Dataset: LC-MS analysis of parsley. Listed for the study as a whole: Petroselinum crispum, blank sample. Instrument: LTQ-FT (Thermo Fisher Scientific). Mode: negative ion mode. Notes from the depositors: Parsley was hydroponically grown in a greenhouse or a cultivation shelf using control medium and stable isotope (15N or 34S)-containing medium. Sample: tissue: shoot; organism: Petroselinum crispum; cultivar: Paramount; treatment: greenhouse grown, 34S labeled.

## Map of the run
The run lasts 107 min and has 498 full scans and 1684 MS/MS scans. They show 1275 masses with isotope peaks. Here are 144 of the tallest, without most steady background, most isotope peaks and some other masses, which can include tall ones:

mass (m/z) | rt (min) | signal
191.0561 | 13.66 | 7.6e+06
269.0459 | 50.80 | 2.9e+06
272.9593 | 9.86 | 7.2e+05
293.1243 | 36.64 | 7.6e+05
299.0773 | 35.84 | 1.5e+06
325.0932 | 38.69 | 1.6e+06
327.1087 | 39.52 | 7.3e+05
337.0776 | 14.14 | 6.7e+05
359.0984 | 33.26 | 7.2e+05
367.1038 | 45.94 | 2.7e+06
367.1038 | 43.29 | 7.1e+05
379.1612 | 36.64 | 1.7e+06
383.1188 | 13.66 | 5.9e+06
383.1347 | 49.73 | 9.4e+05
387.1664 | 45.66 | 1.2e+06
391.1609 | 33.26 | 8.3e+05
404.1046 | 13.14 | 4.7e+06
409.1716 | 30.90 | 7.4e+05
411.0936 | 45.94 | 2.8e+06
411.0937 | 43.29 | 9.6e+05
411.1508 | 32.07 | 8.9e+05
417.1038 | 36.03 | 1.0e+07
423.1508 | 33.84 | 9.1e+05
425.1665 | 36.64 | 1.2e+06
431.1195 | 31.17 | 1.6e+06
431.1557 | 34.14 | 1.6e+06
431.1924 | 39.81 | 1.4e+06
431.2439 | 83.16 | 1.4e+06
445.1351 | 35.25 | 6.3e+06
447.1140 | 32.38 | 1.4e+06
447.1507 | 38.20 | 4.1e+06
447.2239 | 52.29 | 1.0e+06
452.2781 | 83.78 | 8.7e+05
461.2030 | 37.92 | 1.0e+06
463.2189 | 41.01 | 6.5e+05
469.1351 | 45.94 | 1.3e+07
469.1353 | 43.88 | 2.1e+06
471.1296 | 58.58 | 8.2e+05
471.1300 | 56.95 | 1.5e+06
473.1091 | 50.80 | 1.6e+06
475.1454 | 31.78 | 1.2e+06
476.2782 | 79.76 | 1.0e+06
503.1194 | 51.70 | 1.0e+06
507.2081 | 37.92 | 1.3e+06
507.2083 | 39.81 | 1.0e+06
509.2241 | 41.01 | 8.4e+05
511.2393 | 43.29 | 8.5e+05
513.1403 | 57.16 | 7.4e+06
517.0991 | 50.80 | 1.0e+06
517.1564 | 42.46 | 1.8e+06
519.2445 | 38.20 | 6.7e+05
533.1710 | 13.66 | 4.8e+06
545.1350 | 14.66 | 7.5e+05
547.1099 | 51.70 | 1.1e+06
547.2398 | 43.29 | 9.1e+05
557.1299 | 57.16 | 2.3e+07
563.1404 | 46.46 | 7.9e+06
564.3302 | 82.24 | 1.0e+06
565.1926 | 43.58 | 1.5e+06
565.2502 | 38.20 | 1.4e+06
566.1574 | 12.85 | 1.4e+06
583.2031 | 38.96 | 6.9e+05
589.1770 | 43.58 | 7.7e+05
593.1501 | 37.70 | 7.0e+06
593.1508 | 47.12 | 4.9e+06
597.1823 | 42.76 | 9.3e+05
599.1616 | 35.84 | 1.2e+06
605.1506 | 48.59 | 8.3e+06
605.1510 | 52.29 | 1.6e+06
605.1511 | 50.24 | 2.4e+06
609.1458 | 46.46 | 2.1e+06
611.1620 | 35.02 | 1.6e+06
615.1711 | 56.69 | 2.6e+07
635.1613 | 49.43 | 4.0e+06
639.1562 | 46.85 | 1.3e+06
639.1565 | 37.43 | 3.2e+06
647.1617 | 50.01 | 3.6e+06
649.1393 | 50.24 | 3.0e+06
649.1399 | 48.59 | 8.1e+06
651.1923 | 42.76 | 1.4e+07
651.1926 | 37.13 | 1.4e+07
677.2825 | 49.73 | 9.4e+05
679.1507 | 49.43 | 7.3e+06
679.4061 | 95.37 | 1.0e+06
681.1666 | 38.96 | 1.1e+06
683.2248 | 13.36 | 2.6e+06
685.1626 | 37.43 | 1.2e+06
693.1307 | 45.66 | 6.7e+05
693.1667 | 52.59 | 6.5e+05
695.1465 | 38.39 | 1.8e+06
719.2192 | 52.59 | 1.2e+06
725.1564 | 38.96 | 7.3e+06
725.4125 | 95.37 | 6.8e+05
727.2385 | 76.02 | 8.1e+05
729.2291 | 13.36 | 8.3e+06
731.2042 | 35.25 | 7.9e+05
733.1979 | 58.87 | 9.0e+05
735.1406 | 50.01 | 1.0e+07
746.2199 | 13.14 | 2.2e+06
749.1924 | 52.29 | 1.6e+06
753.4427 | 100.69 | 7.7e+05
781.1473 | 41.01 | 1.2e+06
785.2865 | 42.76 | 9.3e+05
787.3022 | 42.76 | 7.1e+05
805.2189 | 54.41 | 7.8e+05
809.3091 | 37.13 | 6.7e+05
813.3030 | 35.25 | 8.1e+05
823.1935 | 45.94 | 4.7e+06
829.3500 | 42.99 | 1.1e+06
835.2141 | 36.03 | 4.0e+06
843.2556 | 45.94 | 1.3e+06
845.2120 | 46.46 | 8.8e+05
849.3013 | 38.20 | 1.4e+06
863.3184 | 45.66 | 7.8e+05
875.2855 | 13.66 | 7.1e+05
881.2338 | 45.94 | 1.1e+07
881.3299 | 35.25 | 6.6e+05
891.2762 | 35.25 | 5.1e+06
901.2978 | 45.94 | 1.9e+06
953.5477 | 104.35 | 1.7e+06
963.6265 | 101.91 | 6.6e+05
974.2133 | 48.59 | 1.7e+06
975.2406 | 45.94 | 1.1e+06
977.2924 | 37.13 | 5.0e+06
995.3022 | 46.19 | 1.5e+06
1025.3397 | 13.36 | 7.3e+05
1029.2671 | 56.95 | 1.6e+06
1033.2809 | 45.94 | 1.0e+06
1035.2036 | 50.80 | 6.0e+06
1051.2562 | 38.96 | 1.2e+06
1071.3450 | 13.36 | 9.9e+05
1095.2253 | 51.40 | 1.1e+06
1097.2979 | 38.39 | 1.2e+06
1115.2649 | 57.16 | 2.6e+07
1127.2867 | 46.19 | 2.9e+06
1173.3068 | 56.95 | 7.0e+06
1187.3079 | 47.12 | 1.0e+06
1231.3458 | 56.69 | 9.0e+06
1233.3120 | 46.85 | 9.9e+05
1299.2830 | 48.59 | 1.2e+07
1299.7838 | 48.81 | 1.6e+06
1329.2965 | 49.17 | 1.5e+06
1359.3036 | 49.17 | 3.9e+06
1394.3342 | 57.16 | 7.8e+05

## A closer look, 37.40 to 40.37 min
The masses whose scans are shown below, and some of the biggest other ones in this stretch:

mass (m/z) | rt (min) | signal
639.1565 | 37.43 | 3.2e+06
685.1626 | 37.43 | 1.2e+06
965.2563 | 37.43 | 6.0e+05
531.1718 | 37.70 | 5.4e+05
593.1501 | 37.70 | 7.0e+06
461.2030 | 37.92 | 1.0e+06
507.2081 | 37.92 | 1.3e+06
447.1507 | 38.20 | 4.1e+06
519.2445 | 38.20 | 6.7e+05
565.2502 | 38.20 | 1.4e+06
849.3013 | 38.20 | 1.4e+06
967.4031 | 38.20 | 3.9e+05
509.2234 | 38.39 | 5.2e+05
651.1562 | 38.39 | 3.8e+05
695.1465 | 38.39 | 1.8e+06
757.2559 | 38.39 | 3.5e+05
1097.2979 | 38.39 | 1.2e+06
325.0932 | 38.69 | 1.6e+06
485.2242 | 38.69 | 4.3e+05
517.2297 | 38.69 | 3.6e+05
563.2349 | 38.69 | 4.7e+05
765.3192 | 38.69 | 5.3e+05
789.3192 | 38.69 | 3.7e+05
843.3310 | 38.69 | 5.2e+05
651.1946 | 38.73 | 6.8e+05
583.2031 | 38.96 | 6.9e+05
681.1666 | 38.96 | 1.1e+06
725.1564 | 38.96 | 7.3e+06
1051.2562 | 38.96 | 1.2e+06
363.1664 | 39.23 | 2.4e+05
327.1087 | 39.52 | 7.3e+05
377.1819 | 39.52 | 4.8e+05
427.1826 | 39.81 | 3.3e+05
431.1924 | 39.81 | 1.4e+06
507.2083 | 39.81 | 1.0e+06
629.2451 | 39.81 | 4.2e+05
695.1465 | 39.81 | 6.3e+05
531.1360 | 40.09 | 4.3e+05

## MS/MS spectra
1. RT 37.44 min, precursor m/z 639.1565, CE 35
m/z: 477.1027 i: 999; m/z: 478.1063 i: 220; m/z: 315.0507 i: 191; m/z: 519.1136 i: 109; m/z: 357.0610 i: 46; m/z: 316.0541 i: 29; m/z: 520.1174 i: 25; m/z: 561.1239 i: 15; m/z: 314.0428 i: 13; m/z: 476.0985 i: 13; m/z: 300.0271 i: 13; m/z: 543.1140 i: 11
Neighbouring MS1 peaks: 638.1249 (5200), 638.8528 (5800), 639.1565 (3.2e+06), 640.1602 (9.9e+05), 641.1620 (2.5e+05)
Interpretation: Mass differences fit C6H10O5 to 477.1027, C12H20O10 to 315.0507. Likely Isorhamnetin-3,7-di-O-glucoside, COc1cc(-c2oc3cc(OC4OC(CO)C(O)C(O)C4O)cc(O)c3c(=O)c2OC2OC(CO)C(O)C(O)C2O)ccc1O or a close isomer (C28H32O17, [M-H]-).

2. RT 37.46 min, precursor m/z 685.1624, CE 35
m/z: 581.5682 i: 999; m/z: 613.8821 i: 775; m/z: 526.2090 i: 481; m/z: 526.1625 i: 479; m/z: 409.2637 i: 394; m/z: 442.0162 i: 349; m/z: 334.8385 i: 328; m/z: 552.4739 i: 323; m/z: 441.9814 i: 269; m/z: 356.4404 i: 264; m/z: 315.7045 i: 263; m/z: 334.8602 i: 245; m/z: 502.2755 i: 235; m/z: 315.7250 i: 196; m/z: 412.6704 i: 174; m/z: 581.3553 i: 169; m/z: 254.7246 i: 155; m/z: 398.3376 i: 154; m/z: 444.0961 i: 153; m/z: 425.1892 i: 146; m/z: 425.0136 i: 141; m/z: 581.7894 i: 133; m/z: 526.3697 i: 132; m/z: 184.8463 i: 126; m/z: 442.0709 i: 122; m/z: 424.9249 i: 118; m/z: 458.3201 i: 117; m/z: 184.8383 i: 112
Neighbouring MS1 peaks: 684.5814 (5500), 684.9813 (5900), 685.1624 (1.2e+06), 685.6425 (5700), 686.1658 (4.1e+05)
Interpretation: Comes out with scan 1, and the two masses fit one molecule, C28H32O17, as [M-H]- there and [M+HCOO]- here. So this ion is probably C29H33O19-.

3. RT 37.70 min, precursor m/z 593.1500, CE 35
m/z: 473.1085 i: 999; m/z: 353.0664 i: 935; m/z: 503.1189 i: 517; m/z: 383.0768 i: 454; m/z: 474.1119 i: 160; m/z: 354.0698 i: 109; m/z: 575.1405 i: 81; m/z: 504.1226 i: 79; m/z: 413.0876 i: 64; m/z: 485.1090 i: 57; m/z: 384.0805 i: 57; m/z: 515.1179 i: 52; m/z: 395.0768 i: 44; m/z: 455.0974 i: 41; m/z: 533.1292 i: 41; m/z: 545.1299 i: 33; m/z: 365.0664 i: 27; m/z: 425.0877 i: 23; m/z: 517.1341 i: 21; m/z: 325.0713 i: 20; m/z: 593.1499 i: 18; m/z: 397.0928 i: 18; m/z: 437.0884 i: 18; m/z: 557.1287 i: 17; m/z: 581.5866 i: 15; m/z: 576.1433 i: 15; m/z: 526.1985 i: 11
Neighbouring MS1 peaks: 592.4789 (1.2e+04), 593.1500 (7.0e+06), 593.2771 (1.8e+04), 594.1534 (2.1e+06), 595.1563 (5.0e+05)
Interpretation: [M-H]-, C27H30O15, O=c1cc(-c2ccc(O)cc2)oc2c(C3OC(CO)C(O)C(O)C3O)c(O)c(C3OC(CO)C(O)C(O)C3O)c(O)c12, Vicenin 2 [level 2] Isomers are not excluded. Compound class: Phenylpropanoids and polyketides > Flavonoids.

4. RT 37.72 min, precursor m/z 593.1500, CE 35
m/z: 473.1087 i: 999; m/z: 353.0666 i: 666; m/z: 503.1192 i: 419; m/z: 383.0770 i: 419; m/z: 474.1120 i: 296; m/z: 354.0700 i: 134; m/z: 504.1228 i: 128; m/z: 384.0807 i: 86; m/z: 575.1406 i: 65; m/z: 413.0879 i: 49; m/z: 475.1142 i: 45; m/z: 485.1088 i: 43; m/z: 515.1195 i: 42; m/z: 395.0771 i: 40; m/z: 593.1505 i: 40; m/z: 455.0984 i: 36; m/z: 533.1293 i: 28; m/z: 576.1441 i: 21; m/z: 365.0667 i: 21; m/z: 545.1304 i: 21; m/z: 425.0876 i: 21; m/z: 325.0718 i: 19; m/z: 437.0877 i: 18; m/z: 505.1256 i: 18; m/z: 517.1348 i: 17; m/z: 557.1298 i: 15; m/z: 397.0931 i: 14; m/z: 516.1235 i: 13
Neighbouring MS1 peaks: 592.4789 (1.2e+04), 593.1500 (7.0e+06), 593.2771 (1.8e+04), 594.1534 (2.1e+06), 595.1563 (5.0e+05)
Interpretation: [M-H]- of C27H30O15. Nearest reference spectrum Vicenin 2, c1cc(-c2cc(=O)c3c(O)c(C4OC(CO)C(O)C(O)C4O)c(O)c(C4OC(CO)C(O)C(O)C4O)c3o2)ccc1O; the fit is partial, so an isomer is as likely. (Phenylpropanoids and polyketides > Flavonoids)

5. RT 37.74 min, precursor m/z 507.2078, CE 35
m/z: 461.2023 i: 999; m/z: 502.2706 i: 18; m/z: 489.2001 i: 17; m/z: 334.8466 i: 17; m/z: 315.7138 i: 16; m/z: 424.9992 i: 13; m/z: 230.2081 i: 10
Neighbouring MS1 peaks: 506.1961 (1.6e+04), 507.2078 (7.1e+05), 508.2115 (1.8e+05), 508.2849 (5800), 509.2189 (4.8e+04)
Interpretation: Ion formula C22H35O13-; adduct and structure open.

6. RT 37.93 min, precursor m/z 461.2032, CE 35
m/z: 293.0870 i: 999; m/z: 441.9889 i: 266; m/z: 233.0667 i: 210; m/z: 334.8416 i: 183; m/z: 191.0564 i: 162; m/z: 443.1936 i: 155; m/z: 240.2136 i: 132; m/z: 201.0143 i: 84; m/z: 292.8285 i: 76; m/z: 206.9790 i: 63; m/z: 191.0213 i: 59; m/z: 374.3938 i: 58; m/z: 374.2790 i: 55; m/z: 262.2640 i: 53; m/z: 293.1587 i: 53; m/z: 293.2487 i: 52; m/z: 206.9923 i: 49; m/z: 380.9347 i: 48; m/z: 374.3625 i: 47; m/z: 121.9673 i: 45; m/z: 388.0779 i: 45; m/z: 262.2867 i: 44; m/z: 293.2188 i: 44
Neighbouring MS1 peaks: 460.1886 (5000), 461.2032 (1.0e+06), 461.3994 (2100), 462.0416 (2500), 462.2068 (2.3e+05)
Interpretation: Appears at about the same time as scan 5, which has this ion among its fragments, so it may be a piece formed before the scan. Without that clue: Ion formula C21H33O11-; adduct and structure open.

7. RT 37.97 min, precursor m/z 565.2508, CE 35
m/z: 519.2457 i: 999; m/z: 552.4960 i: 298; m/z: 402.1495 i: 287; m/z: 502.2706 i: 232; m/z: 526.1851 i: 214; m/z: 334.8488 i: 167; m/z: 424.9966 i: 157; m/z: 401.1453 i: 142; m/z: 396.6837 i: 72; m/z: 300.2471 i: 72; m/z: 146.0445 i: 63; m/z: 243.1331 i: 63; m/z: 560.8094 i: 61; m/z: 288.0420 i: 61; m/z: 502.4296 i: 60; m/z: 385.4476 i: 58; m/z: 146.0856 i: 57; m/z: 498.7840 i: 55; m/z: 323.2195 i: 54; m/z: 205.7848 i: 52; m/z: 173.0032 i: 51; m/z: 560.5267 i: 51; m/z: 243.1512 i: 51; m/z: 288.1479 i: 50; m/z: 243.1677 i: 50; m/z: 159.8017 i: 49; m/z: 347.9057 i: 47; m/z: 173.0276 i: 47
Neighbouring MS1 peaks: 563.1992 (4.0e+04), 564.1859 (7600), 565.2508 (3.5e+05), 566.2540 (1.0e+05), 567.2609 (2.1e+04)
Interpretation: Mass differences fit CH2O2 to 519.2457. Ion formula probably C25H41O14-.

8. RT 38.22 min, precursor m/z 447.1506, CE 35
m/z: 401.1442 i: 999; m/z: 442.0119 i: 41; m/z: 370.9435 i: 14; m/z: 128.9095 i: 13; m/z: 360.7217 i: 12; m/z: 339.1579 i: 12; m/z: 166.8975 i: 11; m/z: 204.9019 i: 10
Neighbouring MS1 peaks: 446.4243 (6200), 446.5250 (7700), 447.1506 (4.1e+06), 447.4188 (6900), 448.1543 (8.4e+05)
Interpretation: Ion formula C19H27O12-; adduct and structure open.

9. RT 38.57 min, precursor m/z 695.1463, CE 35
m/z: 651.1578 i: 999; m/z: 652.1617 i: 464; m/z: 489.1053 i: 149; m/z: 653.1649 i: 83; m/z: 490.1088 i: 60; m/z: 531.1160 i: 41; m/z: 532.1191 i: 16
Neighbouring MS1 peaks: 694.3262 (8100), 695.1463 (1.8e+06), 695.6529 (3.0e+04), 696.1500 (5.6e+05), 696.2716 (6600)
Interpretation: C30H31O19-; most likely C30H32O19 as [M-H]-. No structure assigned.

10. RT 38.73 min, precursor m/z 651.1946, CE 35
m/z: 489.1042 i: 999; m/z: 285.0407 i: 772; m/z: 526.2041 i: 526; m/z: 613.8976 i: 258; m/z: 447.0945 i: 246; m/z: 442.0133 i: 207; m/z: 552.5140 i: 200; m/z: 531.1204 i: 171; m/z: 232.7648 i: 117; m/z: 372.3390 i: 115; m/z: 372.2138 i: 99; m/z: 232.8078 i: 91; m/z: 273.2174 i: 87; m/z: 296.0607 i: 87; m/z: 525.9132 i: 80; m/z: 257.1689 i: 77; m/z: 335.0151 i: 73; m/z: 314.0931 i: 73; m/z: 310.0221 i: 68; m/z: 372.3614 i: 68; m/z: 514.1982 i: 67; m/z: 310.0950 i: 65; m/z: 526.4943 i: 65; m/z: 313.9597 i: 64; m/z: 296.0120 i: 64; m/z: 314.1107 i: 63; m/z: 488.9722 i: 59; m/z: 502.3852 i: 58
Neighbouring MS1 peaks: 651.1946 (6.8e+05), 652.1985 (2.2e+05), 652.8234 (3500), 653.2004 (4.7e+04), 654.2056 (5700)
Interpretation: Ion formula probably C30H35O16-. This scan alone may not settle the call.

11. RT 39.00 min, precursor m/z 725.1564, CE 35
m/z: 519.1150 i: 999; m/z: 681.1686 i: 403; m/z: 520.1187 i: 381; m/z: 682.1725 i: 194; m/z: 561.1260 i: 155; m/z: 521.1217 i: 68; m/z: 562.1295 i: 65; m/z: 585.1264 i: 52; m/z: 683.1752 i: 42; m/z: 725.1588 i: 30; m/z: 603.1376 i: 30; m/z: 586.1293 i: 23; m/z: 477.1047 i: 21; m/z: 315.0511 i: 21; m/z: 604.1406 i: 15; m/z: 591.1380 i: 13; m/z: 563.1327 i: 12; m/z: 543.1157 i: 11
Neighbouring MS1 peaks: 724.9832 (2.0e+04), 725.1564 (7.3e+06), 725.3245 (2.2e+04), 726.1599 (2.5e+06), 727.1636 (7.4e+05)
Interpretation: C31H33O20-; most likely C31H34O20 as [M-H]-. No structure assigned.

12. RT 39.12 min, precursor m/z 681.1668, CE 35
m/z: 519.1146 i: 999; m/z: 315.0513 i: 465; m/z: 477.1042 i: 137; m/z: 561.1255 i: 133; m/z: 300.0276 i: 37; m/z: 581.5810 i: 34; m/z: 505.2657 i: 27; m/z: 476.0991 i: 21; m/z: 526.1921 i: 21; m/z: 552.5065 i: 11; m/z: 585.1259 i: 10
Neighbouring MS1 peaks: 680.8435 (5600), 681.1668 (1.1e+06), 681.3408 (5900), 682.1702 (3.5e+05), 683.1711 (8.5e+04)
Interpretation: Comes out with scan 11, whose fragments include this mass, so it may be a piece formed before the scan. Without that clue: C30H33O18-; most likely C30H34O18 as [M-H]-. No structure assigned. Likely class: Flavonoids.
Structure candidates for C30H34O18 [M-H]-, most likely first:
COc1cc(-c2oc3cc(OC4OC(CO)C(O)C(O)C4O)cc(O)c3c(=O)c2OC2OC(COC(C)=O)C(O)C(O)C2O)ccc1O (in silico): 0.10
something else: 0.90

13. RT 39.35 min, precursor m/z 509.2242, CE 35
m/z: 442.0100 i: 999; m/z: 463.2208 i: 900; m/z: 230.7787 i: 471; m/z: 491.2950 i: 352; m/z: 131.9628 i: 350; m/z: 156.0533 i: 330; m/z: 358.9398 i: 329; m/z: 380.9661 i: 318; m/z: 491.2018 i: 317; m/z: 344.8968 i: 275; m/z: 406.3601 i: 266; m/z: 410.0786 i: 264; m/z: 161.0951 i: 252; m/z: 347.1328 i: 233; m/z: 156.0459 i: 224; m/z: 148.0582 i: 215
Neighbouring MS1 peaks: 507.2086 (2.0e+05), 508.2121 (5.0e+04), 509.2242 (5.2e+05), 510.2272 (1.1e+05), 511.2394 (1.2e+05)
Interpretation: Ion formula probably C22H37O13-. Much of the strong signal is not assigned to this ion.

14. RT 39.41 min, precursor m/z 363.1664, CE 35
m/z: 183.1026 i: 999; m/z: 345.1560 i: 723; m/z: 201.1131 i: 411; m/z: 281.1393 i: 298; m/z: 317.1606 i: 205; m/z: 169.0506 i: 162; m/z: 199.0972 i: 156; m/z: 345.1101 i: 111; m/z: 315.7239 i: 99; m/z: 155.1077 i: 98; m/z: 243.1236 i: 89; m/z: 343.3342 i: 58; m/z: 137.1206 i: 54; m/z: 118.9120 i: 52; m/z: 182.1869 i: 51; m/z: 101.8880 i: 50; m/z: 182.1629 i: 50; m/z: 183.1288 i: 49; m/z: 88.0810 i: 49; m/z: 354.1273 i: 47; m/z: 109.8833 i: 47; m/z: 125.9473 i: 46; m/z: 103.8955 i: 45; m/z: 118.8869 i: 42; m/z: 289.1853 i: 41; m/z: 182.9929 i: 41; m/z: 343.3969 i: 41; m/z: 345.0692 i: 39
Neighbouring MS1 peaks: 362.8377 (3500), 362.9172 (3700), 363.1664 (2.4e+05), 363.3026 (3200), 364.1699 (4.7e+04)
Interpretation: Mass differences fit H2O to 345.1560, CH2O2 to 317.1606, C6H10O5 to 201.1131, C6H12O6 to 183.1026. Ion formula probably C16H27O9-.

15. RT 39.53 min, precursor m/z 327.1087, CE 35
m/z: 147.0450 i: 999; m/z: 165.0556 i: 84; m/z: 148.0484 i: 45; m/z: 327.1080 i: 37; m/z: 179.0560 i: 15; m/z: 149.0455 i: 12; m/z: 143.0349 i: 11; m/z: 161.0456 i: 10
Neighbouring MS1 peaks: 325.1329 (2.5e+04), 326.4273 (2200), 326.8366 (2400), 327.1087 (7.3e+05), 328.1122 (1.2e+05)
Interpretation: C15H19O8-; most likely C15H20O8 as [M-H]-. No structure assigned.

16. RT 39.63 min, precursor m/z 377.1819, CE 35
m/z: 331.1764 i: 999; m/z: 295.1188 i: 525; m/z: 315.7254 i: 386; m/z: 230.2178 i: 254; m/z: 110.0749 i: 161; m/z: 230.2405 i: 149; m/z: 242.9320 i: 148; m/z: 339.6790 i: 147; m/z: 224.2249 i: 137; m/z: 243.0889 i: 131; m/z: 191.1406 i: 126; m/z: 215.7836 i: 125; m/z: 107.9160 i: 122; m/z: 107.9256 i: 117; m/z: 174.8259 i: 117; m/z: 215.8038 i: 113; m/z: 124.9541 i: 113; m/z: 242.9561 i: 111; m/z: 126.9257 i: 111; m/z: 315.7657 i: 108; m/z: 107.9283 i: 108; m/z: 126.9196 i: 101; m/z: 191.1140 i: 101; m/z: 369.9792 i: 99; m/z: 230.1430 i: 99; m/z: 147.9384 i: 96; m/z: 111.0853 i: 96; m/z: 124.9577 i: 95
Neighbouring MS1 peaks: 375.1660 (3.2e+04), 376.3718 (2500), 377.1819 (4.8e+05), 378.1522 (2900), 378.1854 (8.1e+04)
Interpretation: Mass differences fit CH2O2 to 331.1764. Ion formula probably C17H29O9-. Much of the strong signal is not assigned to this ion.

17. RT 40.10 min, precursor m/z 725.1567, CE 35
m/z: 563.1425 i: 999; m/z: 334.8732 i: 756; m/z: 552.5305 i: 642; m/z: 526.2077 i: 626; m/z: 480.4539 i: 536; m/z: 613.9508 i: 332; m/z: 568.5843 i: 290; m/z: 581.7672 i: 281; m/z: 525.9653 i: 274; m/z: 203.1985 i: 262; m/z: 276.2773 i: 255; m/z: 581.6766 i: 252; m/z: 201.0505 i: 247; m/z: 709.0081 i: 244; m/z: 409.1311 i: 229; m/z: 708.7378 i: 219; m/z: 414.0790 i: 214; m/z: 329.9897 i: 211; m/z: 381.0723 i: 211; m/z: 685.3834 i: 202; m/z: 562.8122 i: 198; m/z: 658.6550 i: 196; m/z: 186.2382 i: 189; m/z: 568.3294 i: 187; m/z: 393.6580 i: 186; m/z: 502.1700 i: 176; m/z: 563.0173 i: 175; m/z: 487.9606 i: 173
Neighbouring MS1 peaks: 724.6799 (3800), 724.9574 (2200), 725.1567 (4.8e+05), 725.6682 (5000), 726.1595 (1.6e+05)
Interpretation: Ion formula probably C31H33O20-. This scan alone may not settle the call. Much of the strong signal is not assigned to this ion.

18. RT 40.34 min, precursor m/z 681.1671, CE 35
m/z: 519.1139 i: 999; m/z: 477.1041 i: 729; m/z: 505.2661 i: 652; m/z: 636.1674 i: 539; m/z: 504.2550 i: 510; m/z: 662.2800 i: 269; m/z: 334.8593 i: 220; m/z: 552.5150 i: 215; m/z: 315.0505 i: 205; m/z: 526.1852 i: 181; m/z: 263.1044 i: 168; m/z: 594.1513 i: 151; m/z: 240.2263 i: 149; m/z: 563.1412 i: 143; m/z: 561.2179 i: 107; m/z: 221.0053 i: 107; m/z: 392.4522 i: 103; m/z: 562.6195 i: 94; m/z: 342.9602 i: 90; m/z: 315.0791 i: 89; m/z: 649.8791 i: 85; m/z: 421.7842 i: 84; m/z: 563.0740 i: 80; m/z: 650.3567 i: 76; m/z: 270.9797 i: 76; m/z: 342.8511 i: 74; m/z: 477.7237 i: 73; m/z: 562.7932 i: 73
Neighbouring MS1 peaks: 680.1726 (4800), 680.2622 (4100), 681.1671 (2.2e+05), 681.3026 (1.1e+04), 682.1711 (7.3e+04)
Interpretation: This mass peaks at the same time as that of scan 11, whose fragments include this mass, so it may be a piece formed before the scan. From this scan alone: Ion formula C30H33O18-; adduct and structure open.

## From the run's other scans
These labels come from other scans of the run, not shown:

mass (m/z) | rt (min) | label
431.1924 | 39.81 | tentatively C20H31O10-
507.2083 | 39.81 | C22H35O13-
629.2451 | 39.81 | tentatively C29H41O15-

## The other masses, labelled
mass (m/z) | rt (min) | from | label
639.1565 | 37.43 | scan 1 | likely Isorhamnetin-3,7-di-O-glucoside or an isomer, C28H32O17 [M-H]-
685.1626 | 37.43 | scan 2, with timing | probably [M+HCOO]- of the molecule that gives 639.1565 (likely Isorhamnetin-3,7-di-O-glucoside or an isomer)
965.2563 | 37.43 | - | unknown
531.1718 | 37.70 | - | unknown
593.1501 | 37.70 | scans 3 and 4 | putatively Vicenin 2, C27H30O15 [M-H]-
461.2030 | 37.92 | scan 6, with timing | C21H33O11-, probably an in-source fragment of the molecule that gives 507.2081 (C22H35O13-)
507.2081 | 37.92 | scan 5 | C22H35O13-
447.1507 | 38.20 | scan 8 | C19H27O12-
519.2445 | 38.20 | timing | probably an in-source fragment of the molecule that gives 565.2502 (tentatively C25H41O14-)
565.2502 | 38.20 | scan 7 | tentatively C25H41O14-
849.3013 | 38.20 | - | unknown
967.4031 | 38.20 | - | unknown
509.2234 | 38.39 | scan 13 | tentatively C22H37O13- (the spectrum may be mixed)
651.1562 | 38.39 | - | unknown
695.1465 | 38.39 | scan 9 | probably C30H32O19 [M-H]-
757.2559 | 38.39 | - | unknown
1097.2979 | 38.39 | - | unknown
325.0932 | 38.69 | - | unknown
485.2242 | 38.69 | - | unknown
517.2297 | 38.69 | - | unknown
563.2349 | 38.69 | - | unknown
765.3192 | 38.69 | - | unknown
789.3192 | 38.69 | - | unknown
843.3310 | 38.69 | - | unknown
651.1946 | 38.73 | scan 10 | tentatively C30H35O16-
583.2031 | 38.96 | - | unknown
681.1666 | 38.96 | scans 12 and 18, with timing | C30H33O18-, probably an in-source fragment of the molecule that gives 725.1564 (C31H34O20)
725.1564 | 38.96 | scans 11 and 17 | probably C31H34O20 [M-H]-
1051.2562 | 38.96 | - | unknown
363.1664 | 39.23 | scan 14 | tentatively C16H27O9-
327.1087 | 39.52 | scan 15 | probably C15H20O8 [M-H]-
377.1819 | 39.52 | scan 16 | tentatively C17H29O9- (the spectrum may be mixed)
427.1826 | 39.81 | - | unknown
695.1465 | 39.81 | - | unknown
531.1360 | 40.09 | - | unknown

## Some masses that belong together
- At 37.43 min, 2 masses probably come from one molecule, likely Isorhamnetin-3,7-di-O-glucoside or an isomer (C28H32O17): 639.1565 [M-H]- and 685.1626 [M+HCOO]-.
- At 38.96 min, 2 masses probably come from one molecule, C31H34O20: 725.1564 [M-H]- and 681.1666 fragment.